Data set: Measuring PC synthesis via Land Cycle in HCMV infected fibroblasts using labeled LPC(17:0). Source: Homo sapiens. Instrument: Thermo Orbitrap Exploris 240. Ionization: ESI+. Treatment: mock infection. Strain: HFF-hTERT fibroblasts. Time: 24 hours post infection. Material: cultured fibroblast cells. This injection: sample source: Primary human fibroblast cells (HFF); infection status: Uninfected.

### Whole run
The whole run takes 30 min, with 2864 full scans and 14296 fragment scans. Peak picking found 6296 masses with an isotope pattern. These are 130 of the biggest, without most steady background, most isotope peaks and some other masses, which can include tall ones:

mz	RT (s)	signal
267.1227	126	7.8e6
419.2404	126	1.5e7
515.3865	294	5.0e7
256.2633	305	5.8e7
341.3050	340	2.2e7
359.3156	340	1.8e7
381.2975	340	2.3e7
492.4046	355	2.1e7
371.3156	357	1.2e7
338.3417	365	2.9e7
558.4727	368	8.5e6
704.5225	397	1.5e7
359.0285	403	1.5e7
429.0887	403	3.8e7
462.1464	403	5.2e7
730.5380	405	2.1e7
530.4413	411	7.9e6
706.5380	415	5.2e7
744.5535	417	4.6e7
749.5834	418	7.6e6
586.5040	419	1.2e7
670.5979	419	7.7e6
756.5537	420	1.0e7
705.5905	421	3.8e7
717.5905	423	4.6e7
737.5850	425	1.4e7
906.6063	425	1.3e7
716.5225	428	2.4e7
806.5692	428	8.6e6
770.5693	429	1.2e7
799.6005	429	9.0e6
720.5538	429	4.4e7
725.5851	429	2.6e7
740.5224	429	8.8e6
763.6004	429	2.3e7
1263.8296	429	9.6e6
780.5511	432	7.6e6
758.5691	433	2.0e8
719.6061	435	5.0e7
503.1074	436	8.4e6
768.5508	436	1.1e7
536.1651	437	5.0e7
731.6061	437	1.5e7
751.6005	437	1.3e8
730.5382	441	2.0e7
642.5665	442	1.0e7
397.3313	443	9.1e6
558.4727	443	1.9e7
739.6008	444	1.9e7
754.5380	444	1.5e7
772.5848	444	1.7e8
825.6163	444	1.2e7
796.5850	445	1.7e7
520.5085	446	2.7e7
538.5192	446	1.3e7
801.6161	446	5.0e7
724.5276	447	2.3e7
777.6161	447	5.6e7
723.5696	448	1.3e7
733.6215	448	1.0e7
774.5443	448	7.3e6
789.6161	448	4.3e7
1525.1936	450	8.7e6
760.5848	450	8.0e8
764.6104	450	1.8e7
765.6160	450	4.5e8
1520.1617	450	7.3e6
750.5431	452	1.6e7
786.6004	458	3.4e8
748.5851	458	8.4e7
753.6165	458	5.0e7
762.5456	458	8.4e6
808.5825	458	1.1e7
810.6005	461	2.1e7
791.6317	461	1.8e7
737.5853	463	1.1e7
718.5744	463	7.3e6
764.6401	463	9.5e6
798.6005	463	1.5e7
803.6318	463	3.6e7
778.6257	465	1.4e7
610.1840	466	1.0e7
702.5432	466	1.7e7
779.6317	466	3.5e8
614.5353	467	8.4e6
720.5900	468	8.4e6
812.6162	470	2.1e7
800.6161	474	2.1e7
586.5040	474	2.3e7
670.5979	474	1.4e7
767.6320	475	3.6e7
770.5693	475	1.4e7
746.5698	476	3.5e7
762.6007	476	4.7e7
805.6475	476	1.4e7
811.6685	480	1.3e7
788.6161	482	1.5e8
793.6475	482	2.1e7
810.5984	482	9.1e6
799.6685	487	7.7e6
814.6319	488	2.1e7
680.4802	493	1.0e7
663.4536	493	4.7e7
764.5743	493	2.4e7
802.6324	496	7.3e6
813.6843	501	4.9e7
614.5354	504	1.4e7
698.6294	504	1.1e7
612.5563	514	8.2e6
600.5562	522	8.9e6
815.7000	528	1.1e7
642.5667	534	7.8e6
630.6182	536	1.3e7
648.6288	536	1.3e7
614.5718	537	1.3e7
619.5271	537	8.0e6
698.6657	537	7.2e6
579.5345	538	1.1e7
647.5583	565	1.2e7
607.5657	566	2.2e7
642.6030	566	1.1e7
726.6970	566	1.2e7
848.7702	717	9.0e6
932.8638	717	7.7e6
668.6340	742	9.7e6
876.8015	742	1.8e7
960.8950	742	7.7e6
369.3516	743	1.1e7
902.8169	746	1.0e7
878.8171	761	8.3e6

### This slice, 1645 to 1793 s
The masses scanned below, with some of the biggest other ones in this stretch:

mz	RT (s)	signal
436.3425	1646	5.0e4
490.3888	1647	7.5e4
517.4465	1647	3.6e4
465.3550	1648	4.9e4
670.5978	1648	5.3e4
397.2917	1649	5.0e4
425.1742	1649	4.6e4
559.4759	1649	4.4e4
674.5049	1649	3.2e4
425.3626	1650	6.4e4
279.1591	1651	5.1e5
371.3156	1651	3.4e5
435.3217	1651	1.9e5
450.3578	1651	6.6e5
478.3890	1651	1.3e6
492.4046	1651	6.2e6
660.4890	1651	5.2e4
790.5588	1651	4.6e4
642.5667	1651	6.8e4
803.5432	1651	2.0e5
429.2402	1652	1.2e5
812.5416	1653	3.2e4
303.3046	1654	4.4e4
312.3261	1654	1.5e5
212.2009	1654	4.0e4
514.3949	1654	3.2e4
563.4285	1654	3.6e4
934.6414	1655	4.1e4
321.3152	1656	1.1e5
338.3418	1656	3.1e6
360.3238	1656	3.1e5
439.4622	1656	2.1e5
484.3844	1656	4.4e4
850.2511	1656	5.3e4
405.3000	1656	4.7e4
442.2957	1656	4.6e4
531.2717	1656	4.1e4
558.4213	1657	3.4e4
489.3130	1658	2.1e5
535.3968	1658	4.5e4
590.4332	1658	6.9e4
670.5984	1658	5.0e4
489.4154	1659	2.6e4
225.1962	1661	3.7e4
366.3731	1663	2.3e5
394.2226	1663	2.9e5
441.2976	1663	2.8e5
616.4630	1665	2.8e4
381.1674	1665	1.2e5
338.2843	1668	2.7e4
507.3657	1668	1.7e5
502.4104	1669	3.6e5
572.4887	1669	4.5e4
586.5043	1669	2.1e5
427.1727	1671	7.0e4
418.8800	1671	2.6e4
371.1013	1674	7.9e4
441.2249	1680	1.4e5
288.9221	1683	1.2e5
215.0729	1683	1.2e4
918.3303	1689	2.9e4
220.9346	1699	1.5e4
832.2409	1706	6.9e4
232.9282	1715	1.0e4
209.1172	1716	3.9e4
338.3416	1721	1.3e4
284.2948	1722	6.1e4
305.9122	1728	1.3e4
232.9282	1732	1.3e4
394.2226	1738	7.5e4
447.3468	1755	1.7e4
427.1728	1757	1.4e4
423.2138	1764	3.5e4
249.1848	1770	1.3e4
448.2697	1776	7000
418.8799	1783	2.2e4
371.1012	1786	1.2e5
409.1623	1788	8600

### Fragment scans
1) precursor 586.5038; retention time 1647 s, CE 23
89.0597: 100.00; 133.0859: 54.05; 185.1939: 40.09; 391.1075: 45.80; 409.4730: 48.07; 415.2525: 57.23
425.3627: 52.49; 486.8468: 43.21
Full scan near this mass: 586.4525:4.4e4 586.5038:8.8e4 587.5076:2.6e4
Best ion formula, uncertain: C34H68NO6+.

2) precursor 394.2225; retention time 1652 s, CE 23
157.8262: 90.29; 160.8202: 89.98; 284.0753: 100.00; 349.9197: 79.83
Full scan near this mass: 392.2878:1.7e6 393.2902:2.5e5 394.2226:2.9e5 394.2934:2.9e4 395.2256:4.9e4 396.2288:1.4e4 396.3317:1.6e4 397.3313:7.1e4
Best ion formula, uncertain: C21H32NO6+. A better scan would help confirm this.

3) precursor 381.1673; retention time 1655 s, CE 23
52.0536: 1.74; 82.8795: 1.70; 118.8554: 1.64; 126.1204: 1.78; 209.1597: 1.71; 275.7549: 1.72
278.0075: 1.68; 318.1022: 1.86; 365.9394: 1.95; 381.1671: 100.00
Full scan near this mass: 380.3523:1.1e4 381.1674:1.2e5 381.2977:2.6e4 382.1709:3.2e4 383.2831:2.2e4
Best ion formula, uncertain: C21H26NaO5+. This ion alone may not settle the call.

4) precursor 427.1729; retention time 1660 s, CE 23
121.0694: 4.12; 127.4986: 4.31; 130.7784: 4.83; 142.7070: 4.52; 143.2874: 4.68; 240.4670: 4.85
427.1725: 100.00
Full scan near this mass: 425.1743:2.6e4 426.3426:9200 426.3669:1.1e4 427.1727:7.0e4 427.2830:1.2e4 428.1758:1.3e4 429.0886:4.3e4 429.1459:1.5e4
Best ion formula, uncertain: C22H28NaO7+. This ion alone may not settle the call.

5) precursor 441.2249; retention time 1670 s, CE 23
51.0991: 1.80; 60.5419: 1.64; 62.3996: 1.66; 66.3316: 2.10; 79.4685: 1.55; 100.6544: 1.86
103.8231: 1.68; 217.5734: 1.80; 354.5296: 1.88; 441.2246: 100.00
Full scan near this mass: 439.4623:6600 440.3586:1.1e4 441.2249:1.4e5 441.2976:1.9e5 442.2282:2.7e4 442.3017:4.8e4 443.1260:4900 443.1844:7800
Best ion formula, uncertain: C24H34NaO6+. This ion alone may not settle the call. The spectrum may be mixed.

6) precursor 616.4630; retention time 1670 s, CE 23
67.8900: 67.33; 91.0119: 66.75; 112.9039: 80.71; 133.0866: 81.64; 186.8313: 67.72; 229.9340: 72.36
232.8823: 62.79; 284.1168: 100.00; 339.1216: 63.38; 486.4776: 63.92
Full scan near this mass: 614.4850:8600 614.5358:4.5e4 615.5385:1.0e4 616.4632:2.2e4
Best ion formula, uncertain: C30H66NO11+. A better scan would help confirm this. Much of the strong signal is not assigned to this ion.

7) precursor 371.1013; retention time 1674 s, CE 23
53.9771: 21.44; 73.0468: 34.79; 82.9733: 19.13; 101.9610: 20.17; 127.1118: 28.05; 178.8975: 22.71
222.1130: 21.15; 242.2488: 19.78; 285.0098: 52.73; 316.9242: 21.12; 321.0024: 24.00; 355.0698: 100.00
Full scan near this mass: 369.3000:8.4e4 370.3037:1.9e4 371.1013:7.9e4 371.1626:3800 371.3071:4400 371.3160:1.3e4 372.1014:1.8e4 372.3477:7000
Reads as siloxane background ion. A better scan would help confirm this. Estimated probability 0.93.

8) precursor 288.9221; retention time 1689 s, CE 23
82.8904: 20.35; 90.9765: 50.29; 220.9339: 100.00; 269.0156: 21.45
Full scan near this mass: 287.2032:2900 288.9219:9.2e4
Reads as inorganic or metal-containing ion. Estimated probability 0.65.

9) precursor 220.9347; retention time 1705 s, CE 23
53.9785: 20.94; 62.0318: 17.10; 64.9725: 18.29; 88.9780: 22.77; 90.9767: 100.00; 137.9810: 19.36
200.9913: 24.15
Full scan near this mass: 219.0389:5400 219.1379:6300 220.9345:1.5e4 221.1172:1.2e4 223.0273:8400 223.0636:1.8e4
Reads as inorganic or metal-containing ion. Estimated probability 0.65.

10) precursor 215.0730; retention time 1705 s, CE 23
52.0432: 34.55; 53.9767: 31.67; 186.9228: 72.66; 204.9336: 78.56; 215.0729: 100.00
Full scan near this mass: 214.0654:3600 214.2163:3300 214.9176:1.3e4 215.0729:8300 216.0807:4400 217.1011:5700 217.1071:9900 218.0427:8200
Reads as inorganic or metal-containing ion. A better scan would help confirm this. Estimated probability 0.78. The spectrum may be mixed.

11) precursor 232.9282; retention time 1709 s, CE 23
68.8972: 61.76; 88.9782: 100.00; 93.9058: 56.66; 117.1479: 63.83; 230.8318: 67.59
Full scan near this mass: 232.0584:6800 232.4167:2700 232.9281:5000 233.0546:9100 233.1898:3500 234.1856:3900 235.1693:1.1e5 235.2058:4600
Reads as inorganic or metal-containing ion. Estimated probability 0.65. The spectrum may be mixed.

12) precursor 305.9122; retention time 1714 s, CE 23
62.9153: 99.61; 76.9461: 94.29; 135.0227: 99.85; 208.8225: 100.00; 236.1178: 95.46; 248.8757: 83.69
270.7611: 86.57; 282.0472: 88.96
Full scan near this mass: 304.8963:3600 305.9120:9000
Reads as inorganic or metal-containing ion. Estimated probability 0.65.

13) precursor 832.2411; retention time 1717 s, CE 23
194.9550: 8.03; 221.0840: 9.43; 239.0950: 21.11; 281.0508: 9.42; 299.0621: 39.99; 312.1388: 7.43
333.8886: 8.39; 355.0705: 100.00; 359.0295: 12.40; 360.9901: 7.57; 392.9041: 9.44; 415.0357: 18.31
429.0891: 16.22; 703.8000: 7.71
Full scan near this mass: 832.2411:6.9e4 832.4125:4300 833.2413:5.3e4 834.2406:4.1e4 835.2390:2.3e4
Reads as siloxane background ion. Estimated probability 0.95.

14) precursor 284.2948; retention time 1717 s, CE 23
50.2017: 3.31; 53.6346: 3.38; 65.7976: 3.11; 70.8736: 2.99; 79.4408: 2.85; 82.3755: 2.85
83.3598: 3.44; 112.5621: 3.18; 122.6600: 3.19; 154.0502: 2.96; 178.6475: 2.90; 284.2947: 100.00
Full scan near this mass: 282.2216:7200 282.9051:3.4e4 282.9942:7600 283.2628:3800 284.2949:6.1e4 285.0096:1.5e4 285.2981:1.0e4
Best ion formula, uncertain: C18H38NO+. A better scan would help confirm this.

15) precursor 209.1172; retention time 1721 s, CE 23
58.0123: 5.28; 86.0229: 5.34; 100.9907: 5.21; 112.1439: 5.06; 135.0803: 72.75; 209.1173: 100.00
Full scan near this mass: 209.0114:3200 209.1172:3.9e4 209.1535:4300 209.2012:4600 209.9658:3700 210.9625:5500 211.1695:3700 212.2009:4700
Ion C12H17O3+, likely [M+H]+ of C12H16O3; structure open. Estimated probability 0.71.
Assigned peaks:
- 135.0803 C9H11O+ (C3H6O2 lost)
- 209.1173 C12H17O3+ precursor

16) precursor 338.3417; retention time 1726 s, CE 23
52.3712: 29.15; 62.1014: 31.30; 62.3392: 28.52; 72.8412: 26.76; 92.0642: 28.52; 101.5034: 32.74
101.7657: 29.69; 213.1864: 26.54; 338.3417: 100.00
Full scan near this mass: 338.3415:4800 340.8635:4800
Composition C22H44NO+; not identified further. A better scan would help confirm this. Much of the strong signal is not assigned to this ion.

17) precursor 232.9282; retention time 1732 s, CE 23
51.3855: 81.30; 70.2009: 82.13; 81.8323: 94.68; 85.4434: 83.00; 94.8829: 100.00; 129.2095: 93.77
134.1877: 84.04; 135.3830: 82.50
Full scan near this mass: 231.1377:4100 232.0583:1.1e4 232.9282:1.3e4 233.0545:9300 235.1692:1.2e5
Best ion formula, uncertain: C5H3ClNaO5S+. This ion alone may not settle the call.

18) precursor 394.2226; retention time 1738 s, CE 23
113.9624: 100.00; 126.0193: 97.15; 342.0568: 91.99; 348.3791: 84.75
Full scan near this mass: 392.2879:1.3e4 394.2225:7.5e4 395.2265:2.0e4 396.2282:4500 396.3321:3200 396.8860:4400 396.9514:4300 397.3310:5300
Best ion formula, uncertain: C21H32NO6+. This ion alone may not settle the call. Much of the strong signal is not assigned to this ion.

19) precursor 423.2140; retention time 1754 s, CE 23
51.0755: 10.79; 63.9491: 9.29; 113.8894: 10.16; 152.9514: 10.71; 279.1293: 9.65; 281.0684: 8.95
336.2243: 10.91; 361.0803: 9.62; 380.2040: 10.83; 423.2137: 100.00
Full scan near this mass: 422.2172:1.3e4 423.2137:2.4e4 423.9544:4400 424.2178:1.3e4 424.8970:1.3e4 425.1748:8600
Best ion formula, uncertain: C24H32NaO5+. This ion alone may not settle the call.

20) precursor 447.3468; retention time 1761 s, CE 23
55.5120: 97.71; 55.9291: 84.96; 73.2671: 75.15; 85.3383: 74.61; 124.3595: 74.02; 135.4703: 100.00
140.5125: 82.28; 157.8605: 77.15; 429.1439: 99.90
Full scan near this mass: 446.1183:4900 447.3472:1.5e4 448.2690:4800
Best ion formula, uncertain: C28H47O4+. Much of the strong signal is not assigned to this ion.

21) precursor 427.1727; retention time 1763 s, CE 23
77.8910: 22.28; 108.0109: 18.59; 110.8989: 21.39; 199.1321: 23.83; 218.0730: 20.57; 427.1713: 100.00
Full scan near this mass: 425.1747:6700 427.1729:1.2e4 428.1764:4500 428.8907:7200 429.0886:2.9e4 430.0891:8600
Best ion formula, uncertain: C22H28NaO7+. This ion alone may not settle the call.

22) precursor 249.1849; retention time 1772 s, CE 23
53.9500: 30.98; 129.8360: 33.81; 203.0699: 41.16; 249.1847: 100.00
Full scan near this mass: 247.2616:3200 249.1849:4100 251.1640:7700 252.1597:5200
Best ion formula, uncertain: C16H25O2+. Much of the strong signal is not assigned to this ion.

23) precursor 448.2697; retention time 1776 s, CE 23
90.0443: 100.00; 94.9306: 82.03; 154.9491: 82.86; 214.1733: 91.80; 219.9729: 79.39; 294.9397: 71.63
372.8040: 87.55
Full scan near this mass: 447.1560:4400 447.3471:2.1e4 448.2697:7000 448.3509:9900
Best ion formula, uncertain: C25H38NO6+. This ion alone may not settle the call. Much of the strong signal is not assigned to this ion. The spectrum may be mixed.

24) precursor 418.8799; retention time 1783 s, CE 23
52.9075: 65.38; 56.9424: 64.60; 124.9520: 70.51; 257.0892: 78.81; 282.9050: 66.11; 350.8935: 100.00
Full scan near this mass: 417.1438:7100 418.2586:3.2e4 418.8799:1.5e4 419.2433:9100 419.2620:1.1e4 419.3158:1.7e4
Reads as inorganic or metal-containing ion. Estimated probability 0.65. The spectrum may be mixed.

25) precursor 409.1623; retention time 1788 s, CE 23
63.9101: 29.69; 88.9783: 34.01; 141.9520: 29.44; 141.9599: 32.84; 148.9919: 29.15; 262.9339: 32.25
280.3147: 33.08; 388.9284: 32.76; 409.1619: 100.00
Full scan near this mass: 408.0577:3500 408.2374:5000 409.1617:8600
Best ion formula, uncertain: C22H26NaO6+. This ion alone may not settle the call. Much of the strong signal is not assigned to this ion.

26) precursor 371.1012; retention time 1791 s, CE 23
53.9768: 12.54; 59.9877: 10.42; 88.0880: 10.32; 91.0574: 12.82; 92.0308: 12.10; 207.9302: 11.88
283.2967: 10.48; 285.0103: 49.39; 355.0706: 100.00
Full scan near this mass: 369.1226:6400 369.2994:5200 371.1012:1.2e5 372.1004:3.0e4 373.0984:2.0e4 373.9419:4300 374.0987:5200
Reads as siloxane background ion. A better scan would help confirm this. Estimated probability 0.93.

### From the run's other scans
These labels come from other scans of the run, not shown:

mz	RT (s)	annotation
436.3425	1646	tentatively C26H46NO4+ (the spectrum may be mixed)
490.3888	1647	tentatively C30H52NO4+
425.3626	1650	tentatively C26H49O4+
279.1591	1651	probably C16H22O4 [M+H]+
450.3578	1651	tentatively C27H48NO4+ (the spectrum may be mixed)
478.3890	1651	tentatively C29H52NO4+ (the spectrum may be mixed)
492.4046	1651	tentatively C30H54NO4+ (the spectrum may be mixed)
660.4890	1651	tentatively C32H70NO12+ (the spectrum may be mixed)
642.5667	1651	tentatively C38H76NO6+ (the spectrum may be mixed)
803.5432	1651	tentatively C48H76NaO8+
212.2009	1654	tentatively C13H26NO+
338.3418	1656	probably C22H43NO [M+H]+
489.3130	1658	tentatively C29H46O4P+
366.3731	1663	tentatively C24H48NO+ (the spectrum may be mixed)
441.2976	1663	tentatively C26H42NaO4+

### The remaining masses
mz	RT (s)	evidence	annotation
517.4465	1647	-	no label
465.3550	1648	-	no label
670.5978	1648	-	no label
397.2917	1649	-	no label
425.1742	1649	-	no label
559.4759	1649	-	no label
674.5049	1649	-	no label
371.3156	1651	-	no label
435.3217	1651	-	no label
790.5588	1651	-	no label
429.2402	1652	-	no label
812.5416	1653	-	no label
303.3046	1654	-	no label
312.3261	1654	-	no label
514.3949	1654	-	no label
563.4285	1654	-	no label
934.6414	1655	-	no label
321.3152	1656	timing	probably [M+H-NH3]+ of the molecule that gives 338.3418 (C22H43NO)
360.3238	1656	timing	probably [M+Na]+ of the molecule that gives 338.3418 (C22H43NO)
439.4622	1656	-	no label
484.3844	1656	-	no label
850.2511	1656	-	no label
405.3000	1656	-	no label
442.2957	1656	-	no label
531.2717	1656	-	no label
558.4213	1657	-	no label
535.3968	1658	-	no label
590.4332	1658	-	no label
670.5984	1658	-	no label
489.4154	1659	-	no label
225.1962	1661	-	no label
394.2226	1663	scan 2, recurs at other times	tentatively C21H32NO6+ (perhaps background, or a peak's tail)
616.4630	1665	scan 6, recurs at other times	tentatively C30H66NO11+ (the spectrum may be mixed) (perhaps background, or a peak's tail)
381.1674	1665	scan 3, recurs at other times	tentatively C21H26NaO5+ (perhaps background, or a peak's tail)
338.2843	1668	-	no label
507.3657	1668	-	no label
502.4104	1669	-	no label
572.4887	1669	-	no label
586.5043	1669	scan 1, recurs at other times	tentatively C34H68NO6+ (perhaps background, or a peak's tail)
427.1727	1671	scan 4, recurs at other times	tentatively C22H28NaO7+ (perhaps background, or a peak's tail)
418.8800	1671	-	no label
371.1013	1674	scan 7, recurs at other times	probably a siloxane background ion (perhaps background, or a peak's tail)
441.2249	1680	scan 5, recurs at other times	tentatively C24H34NaO6+ (the spectrum may be mixed) (perhaps background, or a peak's tail)
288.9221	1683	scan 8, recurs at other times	probably an inorganic or metal-containing ion (perhaps background, or a peak's tail)
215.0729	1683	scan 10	probably an inorganic or metal-containing ion
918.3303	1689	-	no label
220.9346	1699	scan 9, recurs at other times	probably an inorganic or metal-containing ion (perhaps background, or a peak's tail)
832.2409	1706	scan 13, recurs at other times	probably a siloxane background ion (perhaps background, or a peak's tail)
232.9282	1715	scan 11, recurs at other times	probably an inorganic or metal-containing ion (perhaps background, or a peak's tail)
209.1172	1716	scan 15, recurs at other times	probably C12H16O3 [M+H]+ (perhaps background, or a peak's tail)
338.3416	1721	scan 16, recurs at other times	probably C22H44NO+ (the spectrum may be mixed) (perhaps background, or a peak's tail)
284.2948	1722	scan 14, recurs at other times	tentatively C18H38NO+ (perhaps background, or a peak's tail)
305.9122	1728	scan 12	probably an inorganic or metal-containing ion
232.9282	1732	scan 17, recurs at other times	tentatively C5H3ClNaO5S+ (perhaps background, or a peak's tail)
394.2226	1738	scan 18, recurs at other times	tentatively C21H32NO6+ (the spectrum may be mixed) (perhaps background, or a peak's tail)
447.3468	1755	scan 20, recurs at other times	tentatively C28H47O4+ (the spectrum may be mixed) (perhaps background, or a peak's tail)
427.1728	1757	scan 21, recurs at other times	tentatively C22H28NaO7+ (perhaps background, or a peak's tail)
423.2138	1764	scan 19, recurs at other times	tentatively C24H32NaO5+ (perhaps background, or a peak's tail)
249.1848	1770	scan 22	tentatively C16H25O2+ (the spectrum may be mixed)
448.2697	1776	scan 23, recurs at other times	tentatively C25H38NO6+ (the spectrum may be mixed) (perhaps background, or a peak's tail)
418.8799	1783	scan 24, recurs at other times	probably an inorganic or metal-containing ion (perhaps background, or a peak's tail)
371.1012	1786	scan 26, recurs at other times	probably a siloxane background ion (perhaps background, or a peak's tail)
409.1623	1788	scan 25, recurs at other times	tentatively C22H26NaO6+ (the spectrum may be mixed) (perhaps background, or a peak's tail)

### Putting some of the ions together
- At 1656 s, 3 masses probably come from one molecule, C22H43NO: 338.3418 [M+H]+, 360.3238 [M+Na]+ and 321.3152 [M+H-NH3]+.